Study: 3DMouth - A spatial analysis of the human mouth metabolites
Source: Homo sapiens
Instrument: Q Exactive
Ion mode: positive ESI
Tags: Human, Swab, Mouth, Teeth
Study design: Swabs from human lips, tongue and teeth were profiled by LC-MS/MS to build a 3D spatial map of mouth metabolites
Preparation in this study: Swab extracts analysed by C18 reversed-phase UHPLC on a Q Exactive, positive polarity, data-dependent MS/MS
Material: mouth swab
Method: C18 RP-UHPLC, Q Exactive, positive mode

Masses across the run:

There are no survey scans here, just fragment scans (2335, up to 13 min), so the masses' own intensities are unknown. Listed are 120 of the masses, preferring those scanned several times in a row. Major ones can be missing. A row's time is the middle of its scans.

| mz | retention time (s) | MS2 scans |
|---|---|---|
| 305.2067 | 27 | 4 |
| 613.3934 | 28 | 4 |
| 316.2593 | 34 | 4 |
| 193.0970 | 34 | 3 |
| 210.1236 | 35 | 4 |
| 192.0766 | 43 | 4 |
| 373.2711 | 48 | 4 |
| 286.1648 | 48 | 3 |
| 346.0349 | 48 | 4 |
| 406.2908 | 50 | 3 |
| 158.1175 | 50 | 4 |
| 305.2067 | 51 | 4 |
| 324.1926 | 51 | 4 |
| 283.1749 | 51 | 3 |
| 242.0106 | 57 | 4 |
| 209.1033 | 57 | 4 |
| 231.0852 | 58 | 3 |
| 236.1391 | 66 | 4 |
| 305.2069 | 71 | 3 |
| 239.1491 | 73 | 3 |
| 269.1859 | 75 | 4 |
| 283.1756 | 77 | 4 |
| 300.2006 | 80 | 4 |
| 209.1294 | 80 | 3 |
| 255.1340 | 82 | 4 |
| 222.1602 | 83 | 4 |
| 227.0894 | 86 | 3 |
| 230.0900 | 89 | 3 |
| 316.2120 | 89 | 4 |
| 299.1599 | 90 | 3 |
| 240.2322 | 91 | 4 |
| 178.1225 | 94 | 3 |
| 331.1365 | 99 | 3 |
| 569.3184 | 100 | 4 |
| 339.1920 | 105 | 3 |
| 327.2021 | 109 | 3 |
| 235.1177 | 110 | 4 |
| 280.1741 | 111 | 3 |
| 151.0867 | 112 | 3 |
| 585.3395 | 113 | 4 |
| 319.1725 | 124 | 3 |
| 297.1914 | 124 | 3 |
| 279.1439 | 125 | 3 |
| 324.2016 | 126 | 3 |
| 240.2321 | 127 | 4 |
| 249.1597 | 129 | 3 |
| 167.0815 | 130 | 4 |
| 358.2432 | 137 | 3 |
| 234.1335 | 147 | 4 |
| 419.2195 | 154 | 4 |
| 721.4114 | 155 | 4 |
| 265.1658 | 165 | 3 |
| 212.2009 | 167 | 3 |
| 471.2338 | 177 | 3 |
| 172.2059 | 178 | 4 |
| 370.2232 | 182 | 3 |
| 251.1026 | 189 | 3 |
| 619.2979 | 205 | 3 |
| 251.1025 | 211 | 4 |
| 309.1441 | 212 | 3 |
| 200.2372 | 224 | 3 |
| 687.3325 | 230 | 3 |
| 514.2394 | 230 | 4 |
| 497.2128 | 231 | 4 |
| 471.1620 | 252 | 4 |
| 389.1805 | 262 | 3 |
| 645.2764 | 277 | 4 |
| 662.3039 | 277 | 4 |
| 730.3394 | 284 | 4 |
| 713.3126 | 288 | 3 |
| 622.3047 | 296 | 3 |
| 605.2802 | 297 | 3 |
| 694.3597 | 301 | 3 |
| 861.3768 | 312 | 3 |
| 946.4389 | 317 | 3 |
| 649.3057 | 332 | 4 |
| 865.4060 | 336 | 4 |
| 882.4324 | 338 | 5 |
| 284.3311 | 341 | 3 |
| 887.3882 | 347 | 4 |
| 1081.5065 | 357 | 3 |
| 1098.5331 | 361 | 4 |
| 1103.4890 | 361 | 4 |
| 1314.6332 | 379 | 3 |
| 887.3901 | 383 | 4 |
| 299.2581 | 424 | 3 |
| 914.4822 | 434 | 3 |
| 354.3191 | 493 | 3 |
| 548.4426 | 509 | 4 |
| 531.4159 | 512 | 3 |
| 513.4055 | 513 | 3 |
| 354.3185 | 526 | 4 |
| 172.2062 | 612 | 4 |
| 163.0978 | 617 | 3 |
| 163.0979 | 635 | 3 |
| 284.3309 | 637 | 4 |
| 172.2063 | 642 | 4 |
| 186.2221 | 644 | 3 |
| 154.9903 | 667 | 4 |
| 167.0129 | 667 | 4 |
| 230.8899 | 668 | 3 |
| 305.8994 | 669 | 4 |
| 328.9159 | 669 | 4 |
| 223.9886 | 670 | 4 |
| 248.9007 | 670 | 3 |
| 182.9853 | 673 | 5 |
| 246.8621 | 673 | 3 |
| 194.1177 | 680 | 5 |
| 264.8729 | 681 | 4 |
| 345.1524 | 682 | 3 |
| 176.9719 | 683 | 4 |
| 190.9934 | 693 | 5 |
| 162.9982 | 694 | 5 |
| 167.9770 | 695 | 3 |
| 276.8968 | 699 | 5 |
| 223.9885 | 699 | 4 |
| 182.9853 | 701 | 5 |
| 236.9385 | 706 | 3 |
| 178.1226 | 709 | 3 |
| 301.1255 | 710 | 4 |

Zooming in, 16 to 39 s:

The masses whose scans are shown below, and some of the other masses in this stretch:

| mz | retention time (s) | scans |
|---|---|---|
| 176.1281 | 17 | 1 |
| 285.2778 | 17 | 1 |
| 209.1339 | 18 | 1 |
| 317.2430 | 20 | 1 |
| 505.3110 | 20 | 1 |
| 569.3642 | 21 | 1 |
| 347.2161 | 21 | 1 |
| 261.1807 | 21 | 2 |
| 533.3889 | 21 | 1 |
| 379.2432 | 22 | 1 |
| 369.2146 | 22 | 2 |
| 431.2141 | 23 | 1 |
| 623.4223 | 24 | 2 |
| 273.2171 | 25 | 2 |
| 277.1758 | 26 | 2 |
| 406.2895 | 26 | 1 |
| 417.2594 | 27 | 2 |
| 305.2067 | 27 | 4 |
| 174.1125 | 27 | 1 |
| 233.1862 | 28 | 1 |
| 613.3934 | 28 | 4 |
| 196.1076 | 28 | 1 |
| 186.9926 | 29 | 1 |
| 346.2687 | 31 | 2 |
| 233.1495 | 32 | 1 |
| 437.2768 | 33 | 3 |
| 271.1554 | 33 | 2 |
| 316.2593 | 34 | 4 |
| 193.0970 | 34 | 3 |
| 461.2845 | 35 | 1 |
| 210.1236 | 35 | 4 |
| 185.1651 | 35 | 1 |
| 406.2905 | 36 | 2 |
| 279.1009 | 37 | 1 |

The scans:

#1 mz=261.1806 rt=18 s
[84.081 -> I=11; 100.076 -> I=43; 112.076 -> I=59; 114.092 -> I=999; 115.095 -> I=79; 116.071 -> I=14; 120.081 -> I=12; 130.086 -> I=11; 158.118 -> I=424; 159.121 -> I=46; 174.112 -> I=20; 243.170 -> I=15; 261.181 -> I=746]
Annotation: Ion C12H25N2O4+, likely [M+H]+ of C12H24N2O4; structure open. (p = 0.97).
Chance of each structure for C12H24N2O4 [M+H]+:
- [O-][N+]1(CCOCCN2CCOCC2)CCOCC1 (in silico) 12%
- not listed 88%
Peak assignments:
- 261.181 C12H25N2O4+ precursor
- 158.118 C8H16NO2+
- 114.092 C6H12NO+
- 112.076 C6H10NO+
- 100.076 C5H10NO+

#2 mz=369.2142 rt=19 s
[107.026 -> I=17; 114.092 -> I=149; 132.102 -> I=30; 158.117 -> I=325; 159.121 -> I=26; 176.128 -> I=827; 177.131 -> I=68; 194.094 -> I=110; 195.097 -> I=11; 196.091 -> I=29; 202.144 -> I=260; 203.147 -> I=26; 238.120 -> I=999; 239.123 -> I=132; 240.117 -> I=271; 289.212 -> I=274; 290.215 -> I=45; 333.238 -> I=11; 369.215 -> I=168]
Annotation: Candidate ion formulas, none certain: C17H29N4O5+ 0.10. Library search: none.

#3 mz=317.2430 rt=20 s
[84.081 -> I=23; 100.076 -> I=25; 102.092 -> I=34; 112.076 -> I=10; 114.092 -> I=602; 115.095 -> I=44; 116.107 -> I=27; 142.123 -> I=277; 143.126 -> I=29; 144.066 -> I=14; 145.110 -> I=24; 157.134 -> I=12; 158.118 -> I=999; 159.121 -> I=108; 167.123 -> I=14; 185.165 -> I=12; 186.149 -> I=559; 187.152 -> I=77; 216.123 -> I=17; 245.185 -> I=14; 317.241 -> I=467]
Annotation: Candidate ion formulas, none certain: C16H33N2O4+ 0.23. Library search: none.

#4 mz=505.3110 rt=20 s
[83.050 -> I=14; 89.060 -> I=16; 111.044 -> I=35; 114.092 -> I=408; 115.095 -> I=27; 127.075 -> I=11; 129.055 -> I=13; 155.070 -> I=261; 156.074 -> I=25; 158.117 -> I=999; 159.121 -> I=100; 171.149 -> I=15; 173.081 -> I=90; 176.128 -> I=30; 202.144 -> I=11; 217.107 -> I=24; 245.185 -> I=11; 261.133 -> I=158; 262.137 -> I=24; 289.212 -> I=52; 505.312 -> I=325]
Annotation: Tentative composition C24H45N2O9+. (p = 0.50).
Peak assignments:
- 505.312 C24H45N2O9+ precursor
- 289.212 C14H29N2O4+
- 261.133 C12H21O6+
- 158.117 C8H16NO2+
- 114.092 C6H12NO+

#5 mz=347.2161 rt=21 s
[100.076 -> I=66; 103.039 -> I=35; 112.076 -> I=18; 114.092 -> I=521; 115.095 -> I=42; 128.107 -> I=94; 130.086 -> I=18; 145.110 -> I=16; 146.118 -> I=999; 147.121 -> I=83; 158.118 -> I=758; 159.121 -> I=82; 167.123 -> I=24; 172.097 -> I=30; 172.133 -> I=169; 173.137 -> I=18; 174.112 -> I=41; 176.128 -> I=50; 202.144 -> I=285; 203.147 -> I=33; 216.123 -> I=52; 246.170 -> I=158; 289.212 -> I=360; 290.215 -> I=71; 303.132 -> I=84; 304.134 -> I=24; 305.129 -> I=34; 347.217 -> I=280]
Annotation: Candidate ion formulas, none certain: C16H31N2O6+ 0.08. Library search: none.

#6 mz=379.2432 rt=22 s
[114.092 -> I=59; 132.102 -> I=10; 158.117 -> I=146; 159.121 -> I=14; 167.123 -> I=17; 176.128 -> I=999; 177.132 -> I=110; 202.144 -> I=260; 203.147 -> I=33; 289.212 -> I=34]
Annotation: Candidate ion formulas, none certain: C17H35N2O7+ 0.22. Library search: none.

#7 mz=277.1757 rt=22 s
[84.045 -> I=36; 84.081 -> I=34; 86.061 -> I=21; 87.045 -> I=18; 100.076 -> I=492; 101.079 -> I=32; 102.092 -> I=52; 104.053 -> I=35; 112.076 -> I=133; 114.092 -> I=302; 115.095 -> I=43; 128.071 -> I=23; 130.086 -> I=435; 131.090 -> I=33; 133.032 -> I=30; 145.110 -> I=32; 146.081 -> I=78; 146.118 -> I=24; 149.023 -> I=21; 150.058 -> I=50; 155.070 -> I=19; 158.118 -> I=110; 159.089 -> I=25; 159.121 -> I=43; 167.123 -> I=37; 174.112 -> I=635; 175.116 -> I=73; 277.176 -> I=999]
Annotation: Ion C12H25N2O5+, likely [M+H]+ of C12H24N2O5; structure open. (p = 0.90).
Chance of each structure for C12H24N2O5 [M+H]+:
- [O-][N+]1(CCOCC[N+]2([O-])CCOCC2)CCOCC1 (in silico) 15%
- 4-[2-(2-morpholin-4-yloxyethoxy)ethoxy]morpholine, C(CON1CCOCC1)OCCON1CCOCC1 4%
- not listed 81%
Peak assignments:
- 277.176 C12H25N2O5+ precursor
- 174.112 C8H16NO3+
- 158.118 C8H16NO2+
- 146.081 C6H12NO3+
- 130.086 C6H12NO2+
- 114.092 C6H12NO+
- 112.076 C6H10NO+
- 102.092 C5H12NO+
- 100.076 C5H10NO+
- 84.081 C5H10N+
- 84.045 C4H6NO+

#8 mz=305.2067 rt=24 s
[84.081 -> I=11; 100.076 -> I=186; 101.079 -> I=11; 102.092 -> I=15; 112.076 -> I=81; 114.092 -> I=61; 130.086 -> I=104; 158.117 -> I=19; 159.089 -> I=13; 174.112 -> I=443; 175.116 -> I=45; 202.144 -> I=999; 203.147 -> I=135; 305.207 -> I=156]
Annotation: Candidate ion formulas, none certain: C14H29N2O5+ 0.55. If right, neutral C14H28N2O5, [M+H]+. If C14H29N2O5+: assigned ions: 202.144 C10H20NO3+, 174.112 C8H16NO3+, 130.086 C6H12NO2+, 114.092 C6H12NO+, 112.076 C6H10NO+, 100.076 C5H10NO+. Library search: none.

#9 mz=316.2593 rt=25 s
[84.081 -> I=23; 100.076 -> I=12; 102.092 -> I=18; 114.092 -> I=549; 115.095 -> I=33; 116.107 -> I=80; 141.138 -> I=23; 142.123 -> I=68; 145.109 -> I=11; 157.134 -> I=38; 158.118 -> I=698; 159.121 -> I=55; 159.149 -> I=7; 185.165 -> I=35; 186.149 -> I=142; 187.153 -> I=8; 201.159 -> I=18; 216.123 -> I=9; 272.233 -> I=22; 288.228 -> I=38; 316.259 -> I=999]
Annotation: Candidate ion formulas, none certain: C16H34N3O3+ 0.19. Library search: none.

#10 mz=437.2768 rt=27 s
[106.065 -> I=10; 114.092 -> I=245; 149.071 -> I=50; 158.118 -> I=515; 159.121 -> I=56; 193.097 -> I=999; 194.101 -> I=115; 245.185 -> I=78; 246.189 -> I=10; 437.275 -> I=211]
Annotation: Tentative composition C22H37N4O5+. (p = 0.61).
Peak assignments:
- 437.275 C22H37N4O5+ precursor
- 245.185 C12H25N2O3+
- 193.097 C10H13N2O2+
- 158.118 C8H16NO2+
- 149.071 C8H9N2O+
- 114.092 C6H12NO+

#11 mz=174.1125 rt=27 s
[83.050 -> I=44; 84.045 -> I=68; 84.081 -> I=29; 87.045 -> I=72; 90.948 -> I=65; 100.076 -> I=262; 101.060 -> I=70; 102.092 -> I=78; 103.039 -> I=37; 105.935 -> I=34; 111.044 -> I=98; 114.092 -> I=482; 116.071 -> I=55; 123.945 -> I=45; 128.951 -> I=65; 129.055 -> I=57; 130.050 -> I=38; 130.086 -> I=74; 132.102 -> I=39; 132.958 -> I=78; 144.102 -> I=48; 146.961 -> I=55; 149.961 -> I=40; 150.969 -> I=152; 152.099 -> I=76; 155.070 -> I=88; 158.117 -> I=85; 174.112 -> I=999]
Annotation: Ion C8H16NO3+, likely [M+H]+ of C8H15NO3; structure open. (p = 0.84).
Peak assignments:
- 174.112 C8H16NO3+ precursor
- 144.102 C7H14NO2+
- 132.102 C6H14NO2+
- 130.086 C6H12NO2+
- 130.050 C5H8NO3+
- 129.055 C6H9O3+
- 116.071 C5H10NO2+
- 114.092 C6H12NO+
- 111.044 C6H7O2+
- 103.039 C4H7O3+
- 102.092 C5H12NO+
- 101.060 C5H9O2+
- 100.076 C5H10NO+
- 87.045 C4H7O2+
- 84.081 C5H10N+
- 84.045 C4H6NO+
- 83.050 C5H7O+

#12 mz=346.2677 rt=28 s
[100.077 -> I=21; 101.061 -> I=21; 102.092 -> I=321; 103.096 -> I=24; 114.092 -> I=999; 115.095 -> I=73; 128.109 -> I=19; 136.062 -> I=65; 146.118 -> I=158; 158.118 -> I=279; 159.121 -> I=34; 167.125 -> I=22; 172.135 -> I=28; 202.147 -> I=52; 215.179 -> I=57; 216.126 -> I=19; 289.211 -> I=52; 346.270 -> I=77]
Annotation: Candidate ion formulas, none certain: C17H36N3O4+ 0.11. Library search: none.

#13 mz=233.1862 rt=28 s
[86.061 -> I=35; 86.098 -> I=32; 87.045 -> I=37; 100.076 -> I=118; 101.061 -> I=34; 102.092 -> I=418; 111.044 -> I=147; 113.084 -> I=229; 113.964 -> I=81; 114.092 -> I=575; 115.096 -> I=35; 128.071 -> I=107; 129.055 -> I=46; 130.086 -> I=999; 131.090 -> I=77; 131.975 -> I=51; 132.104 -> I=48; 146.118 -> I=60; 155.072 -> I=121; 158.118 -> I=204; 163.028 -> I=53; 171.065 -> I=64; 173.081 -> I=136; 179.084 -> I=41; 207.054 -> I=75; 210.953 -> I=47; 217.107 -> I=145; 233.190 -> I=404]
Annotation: Tentative composition C11H25N2O3+. (p = 0.52).
Peak assignments:
- 158.118 C8H16NO2+
- 146.118 C7H16NO2+
- 132.104 C6H14NO2+
- 130.086 C6H12NO2+
- 128.071 C6H10NO2+
- 114.092 C6H12NO+
- 111.044 C6H7O2+
- 102.092 C5H12NO+
- 100.076 C5H10NO+

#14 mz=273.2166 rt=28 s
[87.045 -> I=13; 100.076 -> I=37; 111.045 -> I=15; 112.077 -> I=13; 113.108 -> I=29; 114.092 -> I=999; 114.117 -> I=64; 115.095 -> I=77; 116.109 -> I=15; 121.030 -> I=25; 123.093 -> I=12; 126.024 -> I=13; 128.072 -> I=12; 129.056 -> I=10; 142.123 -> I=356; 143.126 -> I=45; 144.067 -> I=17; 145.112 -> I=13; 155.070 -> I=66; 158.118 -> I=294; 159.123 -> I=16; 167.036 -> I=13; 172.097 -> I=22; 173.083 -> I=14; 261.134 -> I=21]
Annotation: Candidate ion formulas, none certain: C14H29N2O3+ 0.39. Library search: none.

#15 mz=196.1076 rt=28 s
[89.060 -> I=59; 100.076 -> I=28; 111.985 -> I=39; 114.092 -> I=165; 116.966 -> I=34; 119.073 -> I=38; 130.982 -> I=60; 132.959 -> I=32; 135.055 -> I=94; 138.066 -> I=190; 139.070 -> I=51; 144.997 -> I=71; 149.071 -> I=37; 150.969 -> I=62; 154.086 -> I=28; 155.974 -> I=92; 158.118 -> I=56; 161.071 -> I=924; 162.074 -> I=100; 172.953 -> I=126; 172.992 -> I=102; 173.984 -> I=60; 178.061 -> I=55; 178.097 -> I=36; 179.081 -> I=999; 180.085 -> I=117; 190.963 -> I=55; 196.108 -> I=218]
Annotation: Ion C9H14N3O2+, likely [M+H]+ of C9H13N3O2; structure open. (p = 0.94).
Peak assignments:
- 196.108 C9H14N3O2+ precursor
- 179.081 C9H11N2O2+
- 161.071 C9H9N2O+
- 138.066 C6H8N3O+
- 135.055 C7H7N2O+
- 114.092 C6H12NO+

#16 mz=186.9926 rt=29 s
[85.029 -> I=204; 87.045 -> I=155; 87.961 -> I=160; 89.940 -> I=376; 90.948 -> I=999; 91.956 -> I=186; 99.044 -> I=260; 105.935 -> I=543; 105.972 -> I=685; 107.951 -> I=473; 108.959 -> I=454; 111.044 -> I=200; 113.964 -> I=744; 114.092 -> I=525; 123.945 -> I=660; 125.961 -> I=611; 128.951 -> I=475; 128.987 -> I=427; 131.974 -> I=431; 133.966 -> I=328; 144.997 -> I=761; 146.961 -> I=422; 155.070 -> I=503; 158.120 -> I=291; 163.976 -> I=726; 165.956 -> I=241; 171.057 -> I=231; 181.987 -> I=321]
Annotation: Likely inorganic or metal-containing ion. (p = 0.80)

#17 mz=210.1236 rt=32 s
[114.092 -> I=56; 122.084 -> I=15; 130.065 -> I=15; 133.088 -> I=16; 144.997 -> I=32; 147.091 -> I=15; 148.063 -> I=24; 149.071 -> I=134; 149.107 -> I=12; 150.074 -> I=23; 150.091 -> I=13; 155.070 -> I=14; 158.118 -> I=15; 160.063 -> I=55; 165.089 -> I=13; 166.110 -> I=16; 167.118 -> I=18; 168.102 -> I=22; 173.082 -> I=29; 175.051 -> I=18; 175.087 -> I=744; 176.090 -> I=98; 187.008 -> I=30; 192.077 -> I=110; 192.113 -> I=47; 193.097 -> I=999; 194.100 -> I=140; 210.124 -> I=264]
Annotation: Ion C10H16N3O2+, likely [M+H]+ of C10H15N3O2; structure open. (p = 1.00). Class: Benzene and substituted derivatives.
Peak assignments:
- 210.124 C10H16N3O2+ precursor
- 193.097 C10H13N2O2+
- 192.113 C10H14N3O+
- 175.087 C10H11N2O+
- 149.071 C8H9N2O+
- 114.092 C6H12NO+

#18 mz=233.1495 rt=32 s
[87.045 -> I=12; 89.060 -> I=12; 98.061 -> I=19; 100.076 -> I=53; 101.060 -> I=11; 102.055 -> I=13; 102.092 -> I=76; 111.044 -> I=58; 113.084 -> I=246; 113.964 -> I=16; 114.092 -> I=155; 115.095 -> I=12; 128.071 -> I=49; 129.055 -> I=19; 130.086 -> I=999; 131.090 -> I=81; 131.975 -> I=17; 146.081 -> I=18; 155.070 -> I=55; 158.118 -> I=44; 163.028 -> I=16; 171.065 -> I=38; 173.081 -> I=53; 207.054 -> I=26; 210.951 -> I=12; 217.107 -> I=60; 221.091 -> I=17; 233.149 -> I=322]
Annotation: Ion C10H21N2O4+, likely [M+H]+ of C10H20N2O4; structure open. (p = 0.87).
Chance of each structure for C10H20N2O4 [M+H]+:
- [O-][N+]1(CC[N+]2([O-])CCOCC2)CCOCC1 (in silico) 12%
- not listed 88%
Peak assignments:
- 233.149 C10H21N2O4+ precursor
- 158.118 C8H16NO2+
- 130.086 C6H12NO2+
- 128.071 C6H10NO2+
- 114.092 C6H12NO+
- 111.044 C6H7O2+
- 102.092 C5H12NO+
- 100.076 C5H10NO+

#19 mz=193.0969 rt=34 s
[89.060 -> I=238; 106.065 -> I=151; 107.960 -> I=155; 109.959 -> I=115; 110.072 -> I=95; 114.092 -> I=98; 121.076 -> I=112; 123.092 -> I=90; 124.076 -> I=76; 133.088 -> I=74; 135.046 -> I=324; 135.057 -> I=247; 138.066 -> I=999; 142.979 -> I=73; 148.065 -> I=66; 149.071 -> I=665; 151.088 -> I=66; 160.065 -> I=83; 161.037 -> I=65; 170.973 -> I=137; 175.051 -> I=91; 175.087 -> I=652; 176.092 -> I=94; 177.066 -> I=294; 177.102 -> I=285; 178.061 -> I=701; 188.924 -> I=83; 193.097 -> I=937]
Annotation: Appears at about the same time as scan 17, and the two masses fit one molecule, C10H15N3O2, as [M+H]+ there and [M+H-NH3]+ here. That would make the ion C10H13N2O2+.
Peak assignments:
- 193.097 C10H13N2O2+ precursor
- 177.066 C9H9N2O2+
- 175.087 C10H11N2O+
- 151.088 C8H11N2O+
- 149.071 C8H9N2O+
- 135.057 C7H7N2O+
- 135.046 C8H7O2+
- 124.076 C7H10NO+
- 123.092 C7H11N2+
- 121.076 C7H9N2+
- 106.065 C7H8N+

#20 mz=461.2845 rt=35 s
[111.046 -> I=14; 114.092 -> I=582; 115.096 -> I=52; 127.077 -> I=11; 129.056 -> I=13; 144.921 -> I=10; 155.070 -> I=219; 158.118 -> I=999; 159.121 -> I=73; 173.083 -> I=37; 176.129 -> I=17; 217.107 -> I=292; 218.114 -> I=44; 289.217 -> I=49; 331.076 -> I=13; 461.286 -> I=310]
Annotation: Candidate ion formulas, none certain: C26H41N2O3S+ 0.19; C22H41N2O8+ 0.11. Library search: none.

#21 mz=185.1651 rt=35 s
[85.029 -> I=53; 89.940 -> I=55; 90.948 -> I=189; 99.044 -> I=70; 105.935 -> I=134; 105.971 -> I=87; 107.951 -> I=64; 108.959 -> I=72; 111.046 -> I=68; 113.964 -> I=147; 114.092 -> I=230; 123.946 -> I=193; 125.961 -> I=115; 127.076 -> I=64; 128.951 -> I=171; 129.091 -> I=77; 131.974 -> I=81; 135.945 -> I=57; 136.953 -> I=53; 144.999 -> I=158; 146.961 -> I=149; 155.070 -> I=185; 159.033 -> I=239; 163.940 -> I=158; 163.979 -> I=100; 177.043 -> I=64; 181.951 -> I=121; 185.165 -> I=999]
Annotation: Tentative composition C10H21N2O+. This scan alone may not settle the call. Some main peaks are unassigned, so the spectrum may be mixed.

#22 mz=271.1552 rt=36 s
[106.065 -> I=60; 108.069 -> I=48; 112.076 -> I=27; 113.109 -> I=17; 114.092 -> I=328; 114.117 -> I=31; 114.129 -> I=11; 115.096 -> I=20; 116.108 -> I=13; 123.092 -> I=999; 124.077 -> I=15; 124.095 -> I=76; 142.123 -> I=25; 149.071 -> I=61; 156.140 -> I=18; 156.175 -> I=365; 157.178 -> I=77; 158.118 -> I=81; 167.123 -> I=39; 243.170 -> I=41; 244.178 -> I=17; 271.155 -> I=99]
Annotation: Tentative composition C15H19N4O+. (p = 0.70).
Chance of each structure for C15H18N4O [M+H]+:
- 1,3-bis(5-amino-2-methylphenyl)urea, Cc1ccc(N)cc1NC(=O)Nc1cc(N)ccc1C 45%
- 1,3-bis(3-amino-4-methylphenyl)urea, Cc1ccc(NC(=O)Nc2ccc(C)c(N)c2)cc1N 5%
- 1,3-bis(3-amino-2-methylphenyl)urea, Cc1c(N)cccc1NC(=O)Nc1cccc(N)c1C 3%
- not listed 47%
Peak assignments:
- 271.155 C15H19N4O+ precursor
- 149.071 C8H9N2O+
- 123.092 C7H11N2+
- 114.092 C6H12NO+
- 106.065 C7H8N+

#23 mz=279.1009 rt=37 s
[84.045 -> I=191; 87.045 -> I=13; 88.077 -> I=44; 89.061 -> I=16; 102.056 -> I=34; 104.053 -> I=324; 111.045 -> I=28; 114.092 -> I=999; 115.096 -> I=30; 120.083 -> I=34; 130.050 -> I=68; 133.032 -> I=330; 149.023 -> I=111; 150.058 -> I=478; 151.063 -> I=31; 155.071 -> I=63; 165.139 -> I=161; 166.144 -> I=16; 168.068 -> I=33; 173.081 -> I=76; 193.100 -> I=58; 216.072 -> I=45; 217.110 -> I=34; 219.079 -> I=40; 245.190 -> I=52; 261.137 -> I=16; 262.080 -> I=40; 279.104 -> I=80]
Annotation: [M+H]+ of C10H18N2O5S; probably gamma-Glutamylmethionine, CSCCC(NC(=O)CCC(N)C(=O)O)C(=O)O or a near isomer. (p = 0.88). Class: Carboxylic acids and derivatives.
Chance of each structure for C10H18N2O5S [M+H]+:
- gamma-Glutamylmethionine, CSCCC(NC(=O)CCC(N)C(=O)O)C(=O)O 28%
- not listed 72%
Peak assignments:
- 279.104 C10H19N2O5S+ precursor
- 193.100 C7H17N2O2S+
- 150.058 C5H12NO2S+
- 149.023 C8H5O3+
- 133.032 C5H9O2S+
- 130.050 C5H8NO3+
- 114.092 C6H12NO+
- 104.053 C4H10NS+
- 88.077 C4H10NO+
- 84.045 C4H6NO+

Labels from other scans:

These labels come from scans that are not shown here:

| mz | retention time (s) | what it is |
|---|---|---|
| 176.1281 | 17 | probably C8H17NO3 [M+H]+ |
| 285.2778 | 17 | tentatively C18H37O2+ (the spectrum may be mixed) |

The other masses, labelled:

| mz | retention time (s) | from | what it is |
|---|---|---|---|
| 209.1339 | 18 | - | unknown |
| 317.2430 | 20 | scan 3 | unknown |
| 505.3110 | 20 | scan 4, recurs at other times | tentatively C24H45N2O9+ (perhaps background, or a peak's tail) |
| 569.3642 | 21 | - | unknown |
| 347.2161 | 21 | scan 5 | unknown |
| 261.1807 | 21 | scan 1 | probably C12H24N2O4 [M+H]+ |
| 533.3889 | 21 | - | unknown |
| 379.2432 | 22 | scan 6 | unknown |
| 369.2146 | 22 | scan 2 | unknown |
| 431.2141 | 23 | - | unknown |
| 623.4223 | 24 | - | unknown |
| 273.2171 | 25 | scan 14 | unknown |
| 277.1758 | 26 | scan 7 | probably C12H24N2O5 [M+H]+ |
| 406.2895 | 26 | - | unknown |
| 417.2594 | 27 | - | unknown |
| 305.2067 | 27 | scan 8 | unknown |
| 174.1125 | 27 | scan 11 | probably C8H15NO3 [M+H]+ |
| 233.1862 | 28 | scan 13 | tentatively C11H25N2O3+ |
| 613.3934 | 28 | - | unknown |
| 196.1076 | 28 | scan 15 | probably C9H13N3O2 [M+H]+ |
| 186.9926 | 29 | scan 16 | probably an inorganic or metal-containing ion |
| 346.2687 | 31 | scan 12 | unknown |
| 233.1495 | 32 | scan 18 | probably C10H20N2O4 [M+H]+ |
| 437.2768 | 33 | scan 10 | tentatively C22H37N4O5+ |
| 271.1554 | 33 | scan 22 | tentatively C15H19N4O+ |
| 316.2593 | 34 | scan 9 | unknown |
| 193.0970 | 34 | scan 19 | probably C10H12N2O2 [M+H]+ |
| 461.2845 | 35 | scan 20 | unknown |
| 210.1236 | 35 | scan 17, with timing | probably [M+NH4]+ of the molecule that gives 193.0970 (C10H12N2O2) |
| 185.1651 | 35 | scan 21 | tentatively C10H21N2O+ (the spectrum may be mixed) |
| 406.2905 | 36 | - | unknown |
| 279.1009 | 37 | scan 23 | likely gamma-Glutamylmethionine or an isomer, C10H18N2O5S [M+H]+ |

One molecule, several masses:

- At 34 s, 2 masses probably come from one molecule, C10H12N2O2: 193.0970 [M+H]+ and 210.1236 [M+NH4]+.